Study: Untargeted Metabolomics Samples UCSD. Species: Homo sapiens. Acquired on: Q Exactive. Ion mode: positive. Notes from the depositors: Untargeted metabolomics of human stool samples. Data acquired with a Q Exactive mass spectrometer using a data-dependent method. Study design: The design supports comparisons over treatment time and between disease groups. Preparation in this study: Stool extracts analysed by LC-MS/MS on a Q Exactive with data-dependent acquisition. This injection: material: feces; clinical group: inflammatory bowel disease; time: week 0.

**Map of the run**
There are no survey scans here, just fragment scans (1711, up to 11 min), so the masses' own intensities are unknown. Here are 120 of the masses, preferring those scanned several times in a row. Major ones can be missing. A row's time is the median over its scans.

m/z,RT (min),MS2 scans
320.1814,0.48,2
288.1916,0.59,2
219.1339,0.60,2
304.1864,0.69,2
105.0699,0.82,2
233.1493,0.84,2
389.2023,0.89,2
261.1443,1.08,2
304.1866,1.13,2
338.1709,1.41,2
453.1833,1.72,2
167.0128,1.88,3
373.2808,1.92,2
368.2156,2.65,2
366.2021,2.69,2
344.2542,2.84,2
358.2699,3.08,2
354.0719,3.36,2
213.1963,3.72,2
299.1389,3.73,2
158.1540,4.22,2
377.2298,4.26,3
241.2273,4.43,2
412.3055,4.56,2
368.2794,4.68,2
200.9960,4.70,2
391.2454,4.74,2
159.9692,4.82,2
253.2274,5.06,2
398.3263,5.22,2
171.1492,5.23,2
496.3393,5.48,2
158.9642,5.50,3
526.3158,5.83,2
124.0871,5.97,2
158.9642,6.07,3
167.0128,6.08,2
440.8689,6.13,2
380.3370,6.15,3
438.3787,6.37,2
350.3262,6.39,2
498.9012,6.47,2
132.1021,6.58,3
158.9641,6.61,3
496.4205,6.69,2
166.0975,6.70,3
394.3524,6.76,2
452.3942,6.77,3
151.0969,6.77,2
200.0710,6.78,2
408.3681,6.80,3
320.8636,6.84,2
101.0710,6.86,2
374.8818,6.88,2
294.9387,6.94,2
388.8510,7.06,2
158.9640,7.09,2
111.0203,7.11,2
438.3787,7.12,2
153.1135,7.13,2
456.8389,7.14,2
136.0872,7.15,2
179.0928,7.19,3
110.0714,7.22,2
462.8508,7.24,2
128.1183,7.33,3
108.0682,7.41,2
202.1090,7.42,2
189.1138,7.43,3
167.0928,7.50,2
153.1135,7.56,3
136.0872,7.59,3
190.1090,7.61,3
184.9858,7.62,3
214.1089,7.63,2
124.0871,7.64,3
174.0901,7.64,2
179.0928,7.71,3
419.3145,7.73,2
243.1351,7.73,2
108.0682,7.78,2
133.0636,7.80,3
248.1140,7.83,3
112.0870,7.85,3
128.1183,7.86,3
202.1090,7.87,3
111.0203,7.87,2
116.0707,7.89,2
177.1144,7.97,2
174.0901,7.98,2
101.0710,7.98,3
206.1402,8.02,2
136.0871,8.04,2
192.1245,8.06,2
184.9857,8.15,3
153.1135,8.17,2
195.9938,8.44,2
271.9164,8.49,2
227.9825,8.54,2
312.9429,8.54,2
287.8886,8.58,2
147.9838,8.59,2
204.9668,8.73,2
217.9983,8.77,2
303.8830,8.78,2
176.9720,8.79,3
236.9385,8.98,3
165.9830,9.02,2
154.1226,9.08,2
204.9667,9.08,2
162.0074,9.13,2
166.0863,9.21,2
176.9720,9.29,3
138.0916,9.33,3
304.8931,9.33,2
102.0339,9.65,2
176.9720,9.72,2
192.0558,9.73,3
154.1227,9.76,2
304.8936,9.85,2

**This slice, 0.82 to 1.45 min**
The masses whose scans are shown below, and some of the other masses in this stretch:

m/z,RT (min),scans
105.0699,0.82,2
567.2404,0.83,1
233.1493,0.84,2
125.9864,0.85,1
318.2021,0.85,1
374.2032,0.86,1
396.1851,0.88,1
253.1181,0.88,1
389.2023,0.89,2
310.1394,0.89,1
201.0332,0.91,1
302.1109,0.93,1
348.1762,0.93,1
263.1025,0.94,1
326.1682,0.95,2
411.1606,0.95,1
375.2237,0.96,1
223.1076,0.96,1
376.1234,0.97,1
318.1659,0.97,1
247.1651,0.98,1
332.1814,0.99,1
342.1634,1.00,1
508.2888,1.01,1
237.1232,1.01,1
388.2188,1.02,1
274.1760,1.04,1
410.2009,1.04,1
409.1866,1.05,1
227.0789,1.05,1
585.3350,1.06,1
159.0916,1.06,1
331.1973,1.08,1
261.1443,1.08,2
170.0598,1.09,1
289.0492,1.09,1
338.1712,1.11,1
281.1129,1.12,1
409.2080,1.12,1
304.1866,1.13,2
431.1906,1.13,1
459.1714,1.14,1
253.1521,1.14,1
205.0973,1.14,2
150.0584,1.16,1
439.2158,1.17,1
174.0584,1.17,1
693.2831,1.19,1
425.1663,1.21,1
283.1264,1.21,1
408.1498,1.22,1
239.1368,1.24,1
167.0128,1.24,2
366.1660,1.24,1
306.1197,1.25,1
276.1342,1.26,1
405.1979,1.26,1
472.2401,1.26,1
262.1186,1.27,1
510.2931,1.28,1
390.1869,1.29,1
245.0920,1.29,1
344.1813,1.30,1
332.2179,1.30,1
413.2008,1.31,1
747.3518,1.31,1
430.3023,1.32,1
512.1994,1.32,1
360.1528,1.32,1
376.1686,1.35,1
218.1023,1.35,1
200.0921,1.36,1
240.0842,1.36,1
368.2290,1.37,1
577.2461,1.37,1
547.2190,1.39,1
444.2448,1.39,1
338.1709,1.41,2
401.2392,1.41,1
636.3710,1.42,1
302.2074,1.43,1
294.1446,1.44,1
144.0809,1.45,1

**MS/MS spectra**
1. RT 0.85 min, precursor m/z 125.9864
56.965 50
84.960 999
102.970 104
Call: Likely calcium adduct ion: CaC3H4NO2+.

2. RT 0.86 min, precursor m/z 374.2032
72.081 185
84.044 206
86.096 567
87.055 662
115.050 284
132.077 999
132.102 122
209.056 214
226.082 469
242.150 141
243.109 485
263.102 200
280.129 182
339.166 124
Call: Tentatively Asn-Gln-Ile, CCC(C)C(NC(=O)C(CCC(N)=O)NC(=O)C(N)CC(N)=O)C(=O)O or a related isomer (C15H27N5O6, [M+H]+).
Fragment ions: 339.166 = C15H23N4O5+ (H2O + NH3 lost); 280.129 = C13H18N3O4+; 263.102 = C13H15N2O4+; 243.109 = C9H15N4O4+; 242.150 = C11H20N3O3+; 226.082 = C9H12N3O4+; 132.102 = C6H14NO2+; 132.077 = C4H10N3O2+; 115.050 = C4H7N2O2+; 87.055 = C3H7N2O+; 86.096 = C5H12N+; 84.044 = C4H6NO+; 72.081 = C4H10N+
Candidates for C15H27N5O6 [M+H]+, with the chance of each: Asn-Gln-Ile, CCC(C)C(NC(=O)C(CCC(N)=O)NC(=O)C(N)CC(N)=O)C(=O)O, p=20%; Asn-Gln-Leu, CC(C)CC(NC(=O)C(CCC(N)=O)NC(=O)C(N)CC(N)=O)C(=O)O, p=11%; something else, p=69%

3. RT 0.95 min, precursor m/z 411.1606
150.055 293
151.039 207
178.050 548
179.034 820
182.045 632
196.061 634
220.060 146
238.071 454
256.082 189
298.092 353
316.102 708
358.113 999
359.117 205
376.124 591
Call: Tentatively CC(=O)NC1C(O)CC(O)(C(=O)O)OC1C(OC(C)=O)C(O)COC(C)=O or a related isomer (C15H23NO11, [M+NH4]+).
Fragment ions: 376.124 = C15H22NO10+ (H2O + NH3 lost); 358.113 = C15H20NO9+ (2 H2O + NH3 lost); 316.102 = C13H18NO8+; 298.092 = C13H16NO7+; 220.060 = C11H10NO4+; 196.061 = C9H10NO4+; 182.045 = C8H8NO4+; 179.034 = C9H7O4+; 178.050 = C9H8NO3+; 151.039 = C8H7O3+; 150.055 = C8H8NO2+
Candidates for C15H23NO11 [M+NH4]+, with the chance of each: CC(=O)NC1C(O)CC(O)(C(=O)O)OC1C(OC(C)=O)C(O)COC(C)=O, p=19%; CC(=O)NC1C(O)CC(O)(C(=O)O)OC1C(O)C(COC(C)=O)OC(C)=O, p=7%; CC(=O)NC(C(O)CC(=O)C(=O)O)C(O)C(OC(C)=O)C(O)COC(C)=O, p=6%; something else, p=68%

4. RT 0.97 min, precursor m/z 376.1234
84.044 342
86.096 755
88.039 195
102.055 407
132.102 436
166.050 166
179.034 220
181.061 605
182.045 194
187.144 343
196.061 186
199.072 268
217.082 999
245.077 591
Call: Ion formula probably C15H22NO10+. Another ion of the same compound would help confirm this.
Fragment ions: 196.061 = C9H10NO4+; 182.045 = C8H8NO4+; 179.034 = C9H7O4+; 166.050 = C8H8NO3+; 132.102 = C6H14NO2+; 102.055 = C4H8NO2+; 88.039 = C3H6NO2+; 86.096 = C5H12N+; 84.044 = C4H6NO+

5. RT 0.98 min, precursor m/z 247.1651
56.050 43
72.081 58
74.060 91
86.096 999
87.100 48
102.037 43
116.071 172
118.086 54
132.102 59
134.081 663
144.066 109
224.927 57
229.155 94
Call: The ion is C11H23N2O4+.
Fragment ions: 229.155 = C11H21N2O3+ (H2O lost); 144.066 = C6H10NO3+; 134.081 = C5H12NO3+; 132.102 = C6H14NO2+; 118.086 = C5H12NO2+; 116.071 = C5H10NO2+; 86.096 = C5H12N+; 74.060 = C3H8NO+; 72.081 = C4H10N+; 56.050 = C3H6N+

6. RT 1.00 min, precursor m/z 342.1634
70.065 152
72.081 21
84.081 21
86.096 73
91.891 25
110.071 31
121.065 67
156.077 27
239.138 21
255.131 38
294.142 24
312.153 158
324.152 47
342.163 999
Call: C13H25N3NaO6+; most likely C13H25N3O6 as [M+Na]+. No structure assigned.
Fragment ions: 342.163 = precursor; 312.153 = C12H23N3NaO5+ (CH2O lost); 294.142 = C12H21N3NaO4+ (CH4O2 lost); 255.131 = C10H20N2NaO4+ (C3H5NO2 lost); 239.138 = C12H19N2O3+; 156.077 = C6H10N3O2+; 121.065 = C8H9O+; 110.071 = C5H8N3+; 86.096 = C5H12N+; 84.081 = C5H10N+; 72.081 = C4H10N+; 70.065 = C4H8N+

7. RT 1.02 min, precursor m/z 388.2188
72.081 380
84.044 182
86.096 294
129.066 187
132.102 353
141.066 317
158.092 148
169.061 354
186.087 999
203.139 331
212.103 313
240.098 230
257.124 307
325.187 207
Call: C16H30N5O6+; most likely C16H29N5O6 as [M+H]+. No structure assigned.
Fragment ions: 325.187 = C15H25N4O4+ (CH5NO2 lost); 257.124 = C10H17N4O4+; 240.098 = C10H14N3O4+; 212.103 = C9H14N3O3+; 203.139 = C9H19N2O3+; 186.087 = C7H12N3O3+; 169.061 = C7H9N2O3+; 158.092 = C6H12N3O2+; 141.066 = C6H9N2O2+; 132.102 = C6H14NO2+; 129.066 = C5H9N2O2+; 86.096 = C5H12N+; 84.044 = C4H6NO+; 72.081 = C4H10N+

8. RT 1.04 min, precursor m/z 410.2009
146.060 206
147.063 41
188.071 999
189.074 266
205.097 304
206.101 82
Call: Elutes with scan 7, and the two masses fit one molecule, C16H29N5O6, as [M+H]+ there and [M+Na]+ here. The ion is then C16H29N5NaO6+.
Fragment ions: 205.097 = C11H13N2O2+; 188.071 = C11H10NO2+; 146.060 = C9H8NO+

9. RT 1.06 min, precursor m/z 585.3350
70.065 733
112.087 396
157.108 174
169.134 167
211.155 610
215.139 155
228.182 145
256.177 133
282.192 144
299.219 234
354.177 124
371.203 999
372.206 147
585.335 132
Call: C25H45N8O8+; most likely C25H44N8O8 as [M+H]+. No structure assigned.
Fragment ions: 585.335 = precursor; 371.203 = C15H27N6O5+; 354.177 = C15H24N5O5+; 299.219 = C13H27N6O2+; 282.192 = C13H24N5O2+; 256.177 = C11H22N5O2+; 228.182 = C10H22N5O+; 215.139 = C10H19N2O3+; 211.155 = C10H19N4O+; 169.134 = C9H17N2O+; 157.108 = C6H13N4O+; 112.087 = C5H10N3+; 70.065 = C4H8N+
Candidates for C25H44N8O8 [M+H]+, with the chance of each: CC(C)C(NC(=O)C1CCCN1C(=O)C(CC(=O)O)NC(=O)C(NC(=O)C(N)CCCNC(=N)N)C(C)C)C(=O)O (in silico), p=16%; something else, p=84%

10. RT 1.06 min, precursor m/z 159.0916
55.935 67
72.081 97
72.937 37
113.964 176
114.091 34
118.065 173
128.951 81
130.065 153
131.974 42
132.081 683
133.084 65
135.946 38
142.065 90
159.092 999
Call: The ion is C10H11N2+.
Fragment ions: 159.092 = precursor; 142.065 = C10H8N+ (NH3 lost); 132.081 = C9H10N+ (HCN lost); 130.065 = C9H8N+ (CH3N lost); 118.065 = C8H8N+ (C2H3N lost)

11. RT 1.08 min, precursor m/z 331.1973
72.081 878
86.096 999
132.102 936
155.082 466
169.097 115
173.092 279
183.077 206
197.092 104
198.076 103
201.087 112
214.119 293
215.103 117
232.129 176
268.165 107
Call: C14H27N4O5+; most likely C14H26N4O5 as [M+H]+. No structure assigned.
Fragment ions: 268.165 = C13H22N3O3+ (CH5NO2 lost); 232.129 = C9H18N3O4+ (C5H9NO lost); 215.103 = C9H15N2O4+; 214.119 = C9H16N3O3+; 201.087 = C8H13N2O4+; 198.076 = C9H12NO4+; 197.092 = C9H13N2O3+; 183.077 = C8H11N2O3+; 173.092 = C7H13N2O3+; 169.097 = C8H13N2O2+; 155.082 = C7H11N2O2+; 132.102 = C6H14NO2+; 86.096 = C5H12N+; 72.081 = C4H10N+

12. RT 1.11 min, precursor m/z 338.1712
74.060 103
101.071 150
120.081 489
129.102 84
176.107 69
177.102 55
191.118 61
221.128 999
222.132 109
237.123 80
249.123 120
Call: The ion is C16H24N3O5+.
Fragment ions: 249.123 = C13H17N2O3+ (C3H7NO2 lost); 237.123 = C12H17N2O3+; 221.128 = C12H17N2O2+; 191.118 = C11H15N2O+; 177.102 = C10H13N2O+; 176.107 = C11H14NO+; 129.102 = C6H13N2O+; 120.081 = C8H10N+; 101.071 = C4H9N2O+; 74.060 = C3H8NO+

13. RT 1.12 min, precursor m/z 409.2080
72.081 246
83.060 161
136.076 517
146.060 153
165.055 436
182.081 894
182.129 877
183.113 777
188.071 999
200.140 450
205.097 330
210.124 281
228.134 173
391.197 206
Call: Likely Gln-Val-Tyr, CC(C)C(NC(=O)C(N)CCC(N)=O)C(=O)NC(Cc1ccc(O)cc1)C(=O)O or a close isomer (C19H28N4O6, [M+H]+).
Fragment ions: 391.197 = C19H27N4O5+ (H2O lost); 228.134 = C10H18N3O3+; 210.124 = C10H16N3O2+; 205.097 = C11H13N2O2+; 200.140 = C9H18N3O2+; 188.071 = C11H10NO2+; 183.113 = C9H15N2O2+; 182.129 = C9H16N3O+; 182.081 = C9H12NO3+; 165.055 = C9H9O3+; 146.060 = C9H8NO+; 136.076 = C8H10NO+; 83.060 = C4H7N2+; 72.081 = C4H10N+

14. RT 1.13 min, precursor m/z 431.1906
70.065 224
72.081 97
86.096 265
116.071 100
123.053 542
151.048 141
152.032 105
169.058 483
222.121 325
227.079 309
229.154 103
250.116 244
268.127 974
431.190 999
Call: Appears at about the same time as scan 13, and the two masses fit one molecule, C19H28N4O6, as [M+H]+ there and [M+Na]+ here. Tentatively Gln-Val-Tyr, CC(C)C(NC(=O)C(N)CCC(N)=O)C(=O)NC(Cc1ccc(O)cc1)C(=O)O or a related isomer (C19H28N4O6, [M+Na]+). Another ion of the same compound would help confirm this.
Fragment ions: 431.190 = precursor; 268.127 = C10H19N3NaO4+; 250.116 = C10H17N3NaO3+; 229.154 = C11H21N2O3+; 227.079 = C11H12N2NaO2+; 222.121 = C9H17N3NaO2+; 169.058 = C5H10N2NaO3+; 152.032 = C5H7NNaO3+; 151.048 = C5H8N2NaO2+; 123.053 = C4H8N2NaO+; 116.071 = C5H10NO2+; 86.096 = C5H12N+; 72.081 = C4H10N+; 70.065 = C4H8N+

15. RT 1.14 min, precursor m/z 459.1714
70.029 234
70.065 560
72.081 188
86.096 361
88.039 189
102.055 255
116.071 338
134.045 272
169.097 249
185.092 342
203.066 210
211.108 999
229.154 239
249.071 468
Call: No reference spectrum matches. Candidate ion formulas, none certain: C18H27N4O10+, score 0.09. Small ions: 169.097 C8H13N2O2+, 116.071 C5H10NO2+, 102.055 C4H8NO2+, 88.039 C3H6NO2+, 86.096 C5H12N+, 72.081 C4H10N+, 70.065 C4H8N+, 70.029 C3H4NO+. Possible markers: 86.096 (leucine or isoleucine immonium), 70.065 (proline immonium).

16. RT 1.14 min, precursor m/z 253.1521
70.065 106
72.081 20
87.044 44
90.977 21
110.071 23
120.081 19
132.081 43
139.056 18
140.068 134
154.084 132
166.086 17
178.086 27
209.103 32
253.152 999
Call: C11H22N2NaO3+; most likely C11H22N2O3 as [M+Na]+. No structure assigned.
Fragment ions: 253.152 = precursor; 166.086 = C9H12NO2+; 154.084 = C6H13NNaO2+ (C5H9NO lost); 140.068 = C5H11NNaO2+; 132.081 = C9H10N+; 120.081 = C8H10N+; 87.044 = C4H7O2+; 72.081 = C4H10N+; 70.065 = C4H8N+
Candidates for C11H22N2O3 [M+Na]+, with the chance of each: Leucylvaline, CC(C)CC(N)C(=O)NC(C(=O)O)C(C)C, p=6%; Valylleucine, CC(C)CC(NC(=O)C(N)C(C)C)C(=O)O, p=6%; ValylIsoleucine, CCC(C)C(NC(=O)C(N)C(C)C)C(=O)O, p=6%; something else, p=82%

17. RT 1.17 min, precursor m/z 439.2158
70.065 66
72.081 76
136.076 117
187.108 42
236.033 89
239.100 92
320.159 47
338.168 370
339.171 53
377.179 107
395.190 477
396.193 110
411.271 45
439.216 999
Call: Ion formula probably C18H32N4NaO7+. This scan alone may not settle the call.
Fragment ions: 439.216 = precursor; 395.190 = C16H28N4NaO6+ (C2H4O lost); 377.179 = C16H26N4NaO5+ (C2H6O2 lost); 338.168 = C14H25N3NaO5+; 239.100 = C9H16N2NaO4+; 187.108 = C8H15N2O3+; 136.076 = C8H10NO+; 72.081 = C4H10N+; 70.065 = C4H8N+

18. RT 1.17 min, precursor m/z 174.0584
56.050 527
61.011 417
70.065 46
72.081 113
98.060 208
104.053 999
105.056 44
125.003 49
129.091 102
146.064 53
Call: N-acetyl-dl-methionine, C7H13NO3S, [M+H-H2O]+, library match (level 2). SMILES CSCCC(NC(C)=O)C(=O)O.
Fragment ions: 146.064 = C6H12NOS+ (CO lost); 104.053 = C4H10NS+ (C3H2O2 lost); 98.060 = C5H8NO+ (C2H4OS lost); 61.011 = C2H5S+; 56.050 = C3H6N+

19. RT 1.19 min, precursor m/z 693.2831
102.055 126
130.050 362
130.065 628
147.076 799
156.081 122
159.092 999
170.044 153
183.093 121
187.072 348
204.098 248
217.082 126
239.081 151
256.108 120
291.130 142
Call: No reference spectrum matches. Candidate ion formulas, none certain: C39H42N4O6P+, score 0.10. Small ions: 159.092 C10H11N2+, 156.081 C11H10N+, 147.076 C5H11N2O3+, 130.065 C9H8N+, 130.050 C5H8NO3+, 102.055 C4H8NO2+. Possible markers: 159.092 (tryptophan immonium), 130.065 (indole methylene).

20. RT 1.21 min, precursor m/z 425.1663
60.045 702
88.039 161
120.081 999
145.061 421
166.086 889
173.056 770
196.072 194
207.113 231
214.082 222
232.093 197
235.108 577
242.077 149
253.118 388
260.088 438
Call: C18H25N4O8+; most likely C18H24N4O8 as [M+H]+. No structure assigned.
Fragment ions: 260.088 = C9H14N3O6+; 253.118 = C12H17N2O4+; 242.077 = C9H12N3O5+; 235.108 = C12H15N2O3+; 232.093 = C8H14N3O5+; 214.082 = C8H12N3O4+; 207.113 = C11H15N2O2+; 196.072 = C8H10N3O3+; 173.056 = C6H9N2O4+; 166.086 = C9H12NO2+; 145.061 = C5H9N2O3+; 120.081 = C8H10N+; 88.039 = C3H6NO2+; 60.045 = C2H6NO+
Candidates for C18H24N4O8 [M+H]+, with the chance of each: NC(CC(=O)O)C(=O)NCC(=O)NC(CO)C(=O)NC(Cc1ccccc1)C(=O)O (in silico), p=5%; NCC(=O)NC(CC(=O)O)C(=O)NC(CO)C(=O)NC(Cc1ccccc1)C(=O)O (in silico), p=5%; something else, p=90%

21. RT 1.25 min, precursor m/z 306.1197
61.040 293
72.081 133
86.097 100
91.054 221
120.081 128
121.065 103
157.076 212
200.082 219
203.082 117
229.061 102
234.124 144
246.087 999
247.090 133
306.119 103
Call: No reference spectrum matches. Candidate ion formulas, none certain: C13H16N5O4+, score 0.76. Top candidate: [M+H]+ of C13H15N5O4. If C13H16N5O4+: fragment formulas: 246.087 C12H12N3O3+, 234.124 C12H16N3O2+, 229.061 C12H9N2O3+, 203.082 C11H11N2O2+, 200.082 C11H10N3O+, 157.076 C10H9N2+, 121.065 C8H9O+, 120.081 C8H10N+, 91.054 C7H7+, 86.097 C5H12N+, 72.081 C4H10N+.

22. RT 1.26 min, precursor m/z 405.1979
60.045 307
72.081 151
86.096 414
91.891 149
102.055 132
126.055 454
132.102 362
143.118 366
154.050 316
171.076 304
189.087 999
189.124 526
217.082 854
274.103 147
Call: C16H29N4O8+; most likely C16H28N4O8 as [M+H]+. No structure assigned.
Fragment ions: 274.103 = C10H16N3O6+; 217.082 = C8H13N2O5+; 189.124 = C8H17N2O3+; 189.087 = C7H13N2O4+; 171.076 = C7H11N2O3+; 154.050 = C7H8NO3+; 143.118 = C7H15N2O+; 132.102 = C6H14NO2+; 126.055 = C6H8NO2+; 102.055 = C4H8NO2+; 86.096 = C5H12N+; 72.081 = C4H10N+; 60.045 = C2H6NO+
Candidates for C16H28N4O8 [M+H]+, with the chance of each: CC(C)CC(NC(=O)CNC(=O)C(CCC(=O)O)NC(=O)C(N)CO)C(=O)O (in silico), p=7%; CCC(C)C(NC(=O)CNC(=O)C(CCC(=O)O)NC(=O)C(N)CO)C(=O)O (in silico), p=3%; something else, p=90%

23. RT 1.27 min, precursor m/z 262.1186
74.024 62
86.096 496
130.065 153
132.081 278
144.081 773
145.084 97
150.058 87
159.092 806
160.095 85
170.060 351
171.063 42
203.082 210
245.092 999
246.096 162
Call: C13H15N3O3, [M+H]+: Trp-gly or an isomer (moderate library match). NC(Cc1c[nH]c2ccccc12)C(=O)NCC(=O)O.
Fragment ions: 245.092 = C13H13N2O3+ (NH3 lost); 203.082 = C11H11N2O2+ (C2H5NO lost); 170.060 = C11H8NO+ (C2H8N2O2 lost); 159.092 = C10H11N2+; 144.081 = C10H10N+; 132.081 = C9H10N+; 130.065 = C9H8N+; 74.024 = C2H4NO2+

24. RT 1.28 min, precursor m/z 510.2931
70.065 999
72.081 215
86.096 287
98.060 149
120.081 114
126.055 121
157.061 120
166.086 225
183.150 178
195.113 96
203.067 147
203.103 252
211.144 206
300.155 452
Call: C24H40N5O7+; most likely C24H39N5O7 as [M+H]+. No structure assigned. Likely class: Polypeptides.
Fragment ions: 300.155 = C13H22N3O5+; 211.144 = C11H19N2O2+; 203.103 = C8H15N2O4+; 203.067 = C7H11N2O5+; 195.113 = C10H15N2O2+; 183.150 = C10H19N2O+; 166.086 = C9H12NO2+; 157.061 = C6H9N2O3+; 126.055 = C6H8NO2+; 120.081 = C8H10N+; 98.060 = C5H8NO+; 86.096 = C5H12N+; 72.081 = C4H10N+; 70.065 = C4H8N+

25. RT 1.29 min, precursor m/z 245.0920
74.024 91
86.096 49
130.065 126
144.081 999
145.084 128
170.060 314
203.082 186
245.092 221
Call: Appears at about the same time as scan 23, and together they fit one molecule, C13H15N3O3, as [M+H]+ there and [M+H-NH3]+ here. That would make the ion C13H13N2O3+.
Fragment ions: 245.092 = precursor; 203.082 = C11H11N2O2+ (C2H2O lost); 170.060 = C11H8NO+ (C2H5NO2 lost); 144.081 = C10H10N+; 130.065 = C9H8N+; 74.024 = C2H4NO2+

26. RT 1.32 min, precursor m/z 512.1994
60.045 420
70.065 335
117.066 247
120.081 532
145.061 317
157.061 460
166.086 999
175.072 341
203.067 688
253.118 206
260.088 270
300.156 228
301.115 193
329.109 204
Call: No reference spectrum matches. Formula: undetermined. Small ions: 166.086 C9H12NO2+, 157.061 C6H9N2O3+, 145.061 C5H9N2O3+, 120.081 C8H10N+, 117.066 C4H9N2O2+, 70.065 C4H8N+, 60.045 C2H6NO+. Possible markers: 120.081 (phenylalanine immonium), 70.065 (proline immonium).

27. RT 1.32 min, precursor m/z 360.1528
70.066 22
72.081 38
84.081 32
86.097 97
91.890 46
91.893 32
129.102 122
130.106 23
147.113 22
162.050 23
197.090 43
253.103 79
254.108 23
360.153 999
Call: C16H23N3NaO5+; most likely C16H23N3O5 as [M+Na]+. No structure assigned. Another ion of the same compound would help confirm this.
Fragment ions: 360.153 = precursor; 197.090 = C7H14N2NaO3+; 162.050 = C4H8N3O4+; 147.113 = C6H15N2O2+; 129.102 = C6H13N2O+; 86.097 = C5H12N+; 84.081 = C5H10N+; 72.081 = C4H10N+; 70.066 = C4H8N+

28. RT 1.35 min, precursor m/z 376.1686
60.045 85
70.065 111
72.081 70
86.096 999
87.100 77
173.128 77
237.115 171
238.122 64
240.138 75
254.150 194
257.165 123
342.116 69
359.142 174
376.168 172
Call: Ion formula probably C19H26N3O3S+.
Fragment ions: 376.168 = precursor; 359.142 = C19H23N2O3S+ (NH3 lost); 257.165 = C16H21N2O+; 254.150 = C12H20N3O3+; 238.122 = C8H20N3O3S+; 173.128 = C8H17N2O2+; 86.096 = C5H12N+; 72.081 = C4H10N+; 70.065 = C4H8N+; 60.045 = C2H6NO+

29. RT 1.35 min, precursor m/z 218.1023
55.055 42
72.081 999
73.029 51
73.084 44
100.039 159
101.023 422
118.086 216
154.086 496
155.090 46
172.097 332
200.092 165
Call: Likely 2-(3-carboxypropanoylamino)-3-methylbutanoic acid, CC(C)C(NC(=O)CCC(=O)O)C(=O)O (C9H15NO5, [M+H]+). Likely class: Carboxylic acids and derivatives.
Fragment ions: 200.092 = C9H14NO4+ (H2O lost); 172.097 = C8H14NO3+ (CH2O2 lost); 154.086 = C8H12NO2+ (CH2O2 + H2O lost); 118.086 = C5H12NO2+ from *NC(C(=O)O)C(C)C; 101.023 = C4H5O3+ from *C(=O)CCC(=O)O; 100.039 = C4H6NO2+; 73.029 = C3H5O2+; 72.081 = C4H10N+ valine immonium; 55.055 = C4H7+
Candidates for C9H15NO5 [M+H]+, with the chance of each: 2-(3-carboxypropanoylamino)-3-methylbutanoic acid, CC(C)C(NC(=O)CCC(=O)O)C(=O)O, p=73%; something else, p=27%

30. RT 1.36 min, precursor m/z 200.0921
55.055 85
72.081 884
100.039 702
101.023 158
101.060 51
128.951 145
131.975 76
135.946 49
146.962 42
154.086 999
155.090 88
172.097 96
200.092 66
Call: Elutes with scan 29, and together they fit one molecule, C9H15NO5, as [M+H]+ there and [M+H-H2O]+ here. So this ion is probably C9H14NO4+.
Fragment ions: 200.092 = precursor; 172.097 = C8H14NO3+ (CO lost); 154.086 = C8H12NO2+ (CH2O2 lost); 101.060 = C5H9O2+ (C4H5NO2 lost); 101.023 = C4H5O3+ (C5H9NO lost); 100.039 = C4H6NO2+; 72.081 = C4H10N+; 55.055 = C4H7+

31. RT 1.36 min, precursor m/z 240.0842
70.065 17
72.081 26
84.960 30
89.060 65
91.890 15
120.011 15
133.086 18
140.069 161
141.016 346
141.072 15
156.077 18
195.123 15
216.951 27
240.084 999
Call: Elutes with scan 29, and the two masses fit one molecule, C9H15NO5, as [M+H]+ there and [M+Na]+ here. So this ion is probably C9H15NNaO5+.
Fragment ions: 240.084 = precursor; 141.016 = C4H6NaO4+ (C5H9NO lost); 140.069 = C5H11NNaO2+; 133.086 = C6H13O3+; 89.060 = C4H9O2+; 72.081 = C4H10N+; 70.065 = C4H8N+
Candidates for C9H15NO5 [M+Na]+, with the chance of each: 2-(3-carboxypropanoylamino)-3-methylbutanoic acid, CC(C)C(NC(=O)CCC(=O)O)C(=O)O, p=24%; something else, p=76%

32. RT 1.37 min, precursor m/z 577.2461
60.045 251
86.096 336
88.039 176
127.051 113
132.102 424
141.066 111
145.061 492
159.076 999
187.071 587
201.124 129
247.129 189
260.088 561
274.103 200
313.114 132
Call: C22H37N6O12+; most likely C22H36N6O12 as [M+H]+. No structure assigned.
Fragment ions: 313.114 = C12H17N4O6+; 274.103 = C10H16N3O6+; 260.088 = C9H14N3O6+; 247.129 = C10H19N2O5+; 201.124 = C9H17N2O3+; 187.071 = C7H11N2O4+; 159.076 = C6H11N2O3+; 145.061 = C5H9N2O3+; 141.066 = C6H9N2O2+; 132.102 = C6H14NO2+; 127.051 = C5H7N2O2+; 88.039 = C3H6NO2+; 86.096 = C5H12N+; 60.045 = C2H6NO+

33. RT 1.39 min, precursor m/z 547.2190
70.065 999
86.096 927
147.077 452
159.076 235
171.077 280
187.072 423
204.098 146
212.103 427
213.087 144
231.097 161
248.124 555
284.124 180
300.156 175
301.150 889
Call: C21H35N6O9S+; most likely C21H34N6O9S as [M+H]+. No structure assigned. Likely class: Polypeptides.
Fragment ions: 300.156 = C13H22N3O5+; 284.124 = C12H18N3O5+; 248.124 = C9H18N3O5+; 231.097 = C9H15N2O5+; 213.087 = C9H13N2O4+; 212.103 = C9H14N3O3+; 204.098 = C7H14N3O4+; 187.072 = C7H11N2O4+; 171.077 = C7H11N2O3+; 159.076 = C6H11N2O3+; 147.077 = C5H11N2O3+; 86.096 = C5H12N+; 70.065 = C4H8N+
Candidates for C21H34N6O9S [M+H]+, with the chance of each: CSCCC(NC(=O)C(N)CC(=O)O)C(=O)N1CCCC1C(=O)NC(CC(N)=O)C(=O)NC(C)C(=O)O (in silico), p=14%; CSCCC(N)C(=O)NC(CC(=O)O)C(=O)N1CCCC1C(=O)NC(CC(N)=O)C(=O)NC(C)C(=O)O (in silico), p=3%; something else, p=83%

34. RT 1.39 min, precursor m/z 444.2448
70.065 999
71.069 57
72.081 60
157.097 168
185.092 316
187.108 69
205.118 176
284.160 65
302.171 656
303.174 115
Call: Ion formula probably C19H34N5O7+. Another ion of the same compound would help confirm this.
Fragment ions: 302.171 = C13H24N3O5+; 284.160 = C13H22N3O4+; 205.118 = C8H17N2O4+; 187.108 = C8H15N2O3+; 185.092 = C8H13N2O3+; 157.097 = C7H13N2O2+; 72.081 = C4H10N+; 70.065 = C4H8N+

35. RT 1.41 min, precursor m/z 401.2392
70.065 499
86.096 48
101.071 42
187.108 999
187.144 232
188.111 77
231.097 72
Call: C18H33N4O6+; most likely C18H32N4O6 as [M+H]+. No structure assigned. Likely class: Polypeptides.
Fragment ions: 231.097 = C9H15N2O5+; 187.144 = C9H19N2O2+; 187.108 = C8H15N2O3+; 101.071 = C4H9N2O+; 86.096 = C5H12N+; 70.065 = C4H8N+
Candidates for C18H32N4O6 [M+H]+, with the chance of each: CCC(C)C(NC(=O)C(N)C(C)O)C(=O)N1CCCC1C(=O)NC(C)C(=O)O (in silico), p=8%; CC(C)CC(NC(=O)C(N)C(C)O)C(=O)N1CCCC1C(=O)NC(C)C(=O)O (in silico), p=6%; something else, p=86%

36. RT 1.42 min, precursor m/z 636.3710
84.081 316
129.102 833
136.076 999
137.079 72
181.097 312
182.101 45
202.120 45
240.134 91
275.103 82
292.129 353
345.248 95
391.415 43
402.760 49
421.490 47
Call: C30H50N7O8+; most likely C30H49N7O8 as [M+H]+. No structure assigned.
Fragment ions: 292.129 = C14H18N3O4+; 275.103 = C14H15N2O4+; 240.134 = C11H18N3O3+; 181.097 = C9H13N2O2+; 136.076 = C8H10NO+; 129.102 = C6H13N2O+; 84.081 = C5H10N+
Candidates for C30H49N7O8 [M+H]+, with the chance of each: CC(C)C(NC(=O)C(NC(=O)C(CCCCN)NC(=O)C(CCC(N)=O)NC(=O)C(N)Cc1ccc(O)cc1)C(C)C)C(=O)O (in silico), p=22%; something else, p=78%

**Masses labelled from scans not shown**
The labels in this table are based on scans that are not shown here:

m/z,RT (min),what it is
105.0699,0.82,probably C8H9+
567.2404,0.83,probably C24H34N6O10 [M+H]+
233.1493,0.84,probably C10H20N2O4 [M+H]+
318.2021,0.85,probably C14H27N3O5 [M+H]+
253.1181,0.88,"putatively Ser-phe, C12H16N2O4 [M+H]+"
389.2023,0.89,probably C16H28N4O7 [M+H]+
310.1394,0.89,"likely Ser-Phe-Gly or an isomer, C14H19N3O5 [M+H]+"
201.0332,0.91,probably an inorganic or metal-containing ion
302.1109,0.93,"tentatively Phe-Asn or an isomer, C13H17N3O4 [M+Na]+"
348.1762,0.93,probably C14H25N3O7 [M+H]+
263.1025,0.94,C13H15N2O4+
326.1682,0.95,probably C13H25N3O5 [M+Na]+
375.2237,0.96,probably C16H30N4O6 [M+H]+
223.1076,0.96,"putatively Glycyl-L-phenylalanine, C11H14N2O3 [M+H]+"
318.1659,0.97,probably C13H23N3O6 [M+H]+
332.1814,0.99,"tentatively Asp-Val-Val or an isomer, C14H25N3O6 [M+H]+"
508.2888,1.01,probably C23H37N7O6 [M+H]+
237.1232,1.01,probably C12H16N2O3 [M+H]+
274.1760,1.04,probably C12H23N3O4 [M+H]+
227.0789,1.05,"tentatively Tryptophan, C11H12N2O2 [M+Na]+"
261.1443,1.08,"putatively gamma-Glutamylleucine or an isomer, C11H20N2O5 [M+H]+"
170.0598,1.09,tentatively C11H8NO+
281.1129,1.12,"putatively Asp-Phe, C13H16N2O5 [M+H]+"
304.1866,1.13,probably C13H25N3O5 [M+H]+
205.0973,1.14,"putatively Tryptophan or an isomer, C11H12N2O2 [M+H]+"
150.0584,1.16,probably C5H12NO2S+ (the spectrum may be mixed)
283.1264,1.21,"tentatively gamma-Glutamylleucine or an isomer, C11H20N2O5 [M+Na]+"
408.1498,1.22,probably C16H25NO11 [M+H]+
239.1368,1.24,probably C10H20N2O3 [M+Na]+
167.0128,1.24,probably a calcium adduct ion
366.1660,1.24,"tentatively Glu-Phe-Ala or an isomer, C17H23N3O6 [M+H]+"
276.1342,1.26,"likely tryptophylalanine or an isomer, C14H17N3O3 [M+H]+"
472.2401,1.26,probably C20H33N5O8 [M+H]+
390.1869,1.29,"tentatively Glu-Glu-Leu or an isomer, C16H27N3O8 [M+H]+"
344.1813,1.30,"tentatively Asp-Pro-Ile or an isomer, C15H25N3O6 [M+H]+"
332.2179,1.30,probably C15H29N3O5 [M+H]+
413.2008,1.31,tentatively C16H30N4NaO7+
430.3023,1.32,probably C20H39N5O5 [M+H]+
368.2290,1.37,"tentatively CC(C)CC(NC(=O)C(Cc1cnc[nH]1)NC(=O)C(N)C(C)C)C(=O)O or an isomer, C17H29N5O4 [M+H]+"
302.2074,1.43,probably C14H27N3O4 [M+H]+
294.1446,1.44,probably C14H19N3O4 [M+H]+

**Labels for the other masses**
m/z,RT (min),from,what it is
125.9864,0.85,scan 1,probably a calcium adduct ion
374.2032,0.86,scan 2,"tentatively Asn-Gln-Ile or an isomer, C15H27N5O6 [M+H]+"
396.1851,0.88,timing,probably [M+Na]+ of the molecule that gives 374.2032 (tentatively Asn-Gln-Ile or an isomer)
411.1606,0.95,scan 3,"tentatively CC(=O)NC1C(O)CC(O)(C(=O)O)OC1C(OC(C)=O)C(O)COC(C)=O or an isomer, C15H23NO11 [M+NH4]+"
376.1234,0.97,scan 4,tentatively C15H22NO10+
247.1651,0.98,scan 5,C11H23N2O4+
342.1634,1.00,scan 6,probably C13H25N3O6 [M+Na]+
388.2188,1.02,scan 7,probably C16H29N5O6 [M+H]+
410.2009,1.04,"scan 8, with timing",probably [M+Na]+ of the molecule that gives 388.2188 (C16H29N5O6)
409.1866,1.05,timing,probably [2M+H]+ of the molecule that gives 227.0789 (tentatively Tryptophan)
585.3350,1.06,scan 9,probably C25H44N8O8 [M+H]+
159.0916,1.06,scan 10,C10H11N2+
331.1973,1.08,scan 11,probably C14H26N4O5 [M+H]+
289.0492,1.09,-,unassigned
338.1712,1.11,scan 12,C16H24N3O5+
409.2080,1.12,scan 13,"likely Gln-Val-Tyr or an isomer, C19H28N4O6 [M+H]+"
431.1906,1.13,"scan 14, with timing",probably [M+Na]+ of the molecule that gives 409.2080 (likely Gln-Val-Tyr or an isomer)
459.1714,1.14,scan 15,unassigned
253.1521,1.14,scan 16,probably C11H22N2O3 [M+Na]+
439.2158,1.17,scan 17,tentatively C18H32N4NaO7+
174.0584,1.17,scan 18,"putatively N-acetyl-dl-methionine, C7H13NO3S [M+H-H2O]+"
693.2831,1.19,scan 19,unassigned
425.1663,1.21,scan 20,probably C18H24N4O8 [M+H]+
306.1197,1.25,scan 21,unassigned
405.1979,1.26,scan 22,probably C16H28N4O8 [M+H]+
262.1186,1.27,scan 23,"tentatively Trp-gly or an isomer, C13H15N3O3 [M+H]+"
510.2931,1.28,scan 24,probably C24H39N5O7 [M+H]+
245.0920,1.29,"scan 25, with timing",probably [M+H-NH3]+ of the molecule that gives 262.1186 (tentatively Trp-gly or an isomer)
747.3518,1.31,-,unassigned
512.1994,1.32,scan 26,unassigned
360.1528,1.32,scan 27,probably C16H23N3O5 [M+Na]+
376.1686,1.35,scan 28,tentatively C19H26N3O3S+
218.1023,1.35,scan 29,"likely 2-(3-carboxypropanoylamino)-3-methylbutanoic acid, C9H15NO5 [M+H]+"
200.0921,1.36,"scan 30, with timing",probably [M+H-H2O]+ of the molecule that gives 218.1023 (C9H15NO5)
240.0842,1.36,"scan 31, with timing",probably [M+Na]+ of the molecule that gives 218.1023 (C9H15NO5)
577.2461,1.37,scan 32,probably C22H36N6O12 [M+H]+
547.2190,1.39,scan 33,probably C21H34N6O9S [M+H]+
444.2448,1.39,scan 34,tentatively C19H34N5O7+
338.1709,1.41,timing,probably [M+H]+ of the molecule that gives 360.1528 (C16H23N3O5)
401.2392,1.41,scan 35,probably C18H32N4O6 [M+H]+
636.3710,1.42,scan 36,probably C30H49N7O8 [M+H]+
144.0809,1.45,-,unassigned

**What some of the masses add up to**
- At 0.86 min, 2 masses probably come from one molecule, tentatively Asn-Gln-Ile or an isomer (C15H27N5O6): 374.2032 [M+H]+ and 396.1851 [M+Na]+.
- At 1.02 min, 2 masses probably come from one molecule, C16H29N5O6: 388.2188 [M+H]+ and 410.2009 [M+Na]+.
- At 1.05 min, 2 masses probably come from one molecule, tentatively Tryptophan (C11H12N2O2): 227.0789 [M+Na]+ and 409.1866 [2M+H]+.
- At 1.12 min, 2 masses probably come from one molecule, likely Gln-Val-Tyr or an isomer (C19H28N4O6): 409.2080 [M+H]+ and 431.1906 [M+Na]+.
- At 1.27 min, 2 masses probably come from one molecule, tentatively Trp-gly or an isomer (C13H15N3O3): 262.1186 [M+H]+ and 245.0920 [M+H-NH3]+.
- At 1.32 min, 2 masses probably come from one molecule, C16H23N3O5: 360.1528 [M+Na]+ and 338.1709 [M+H]+.
- At 1.35 min, 3 masses probably come from one molecule, likely 2-(3-carboxypropanoylamino)-3-methylbutanoic acid (C9H15NO5): 218.1023 [M+H]+, 240.0842 [M+Na]+ and 200.0921 [M+H-H2O]+.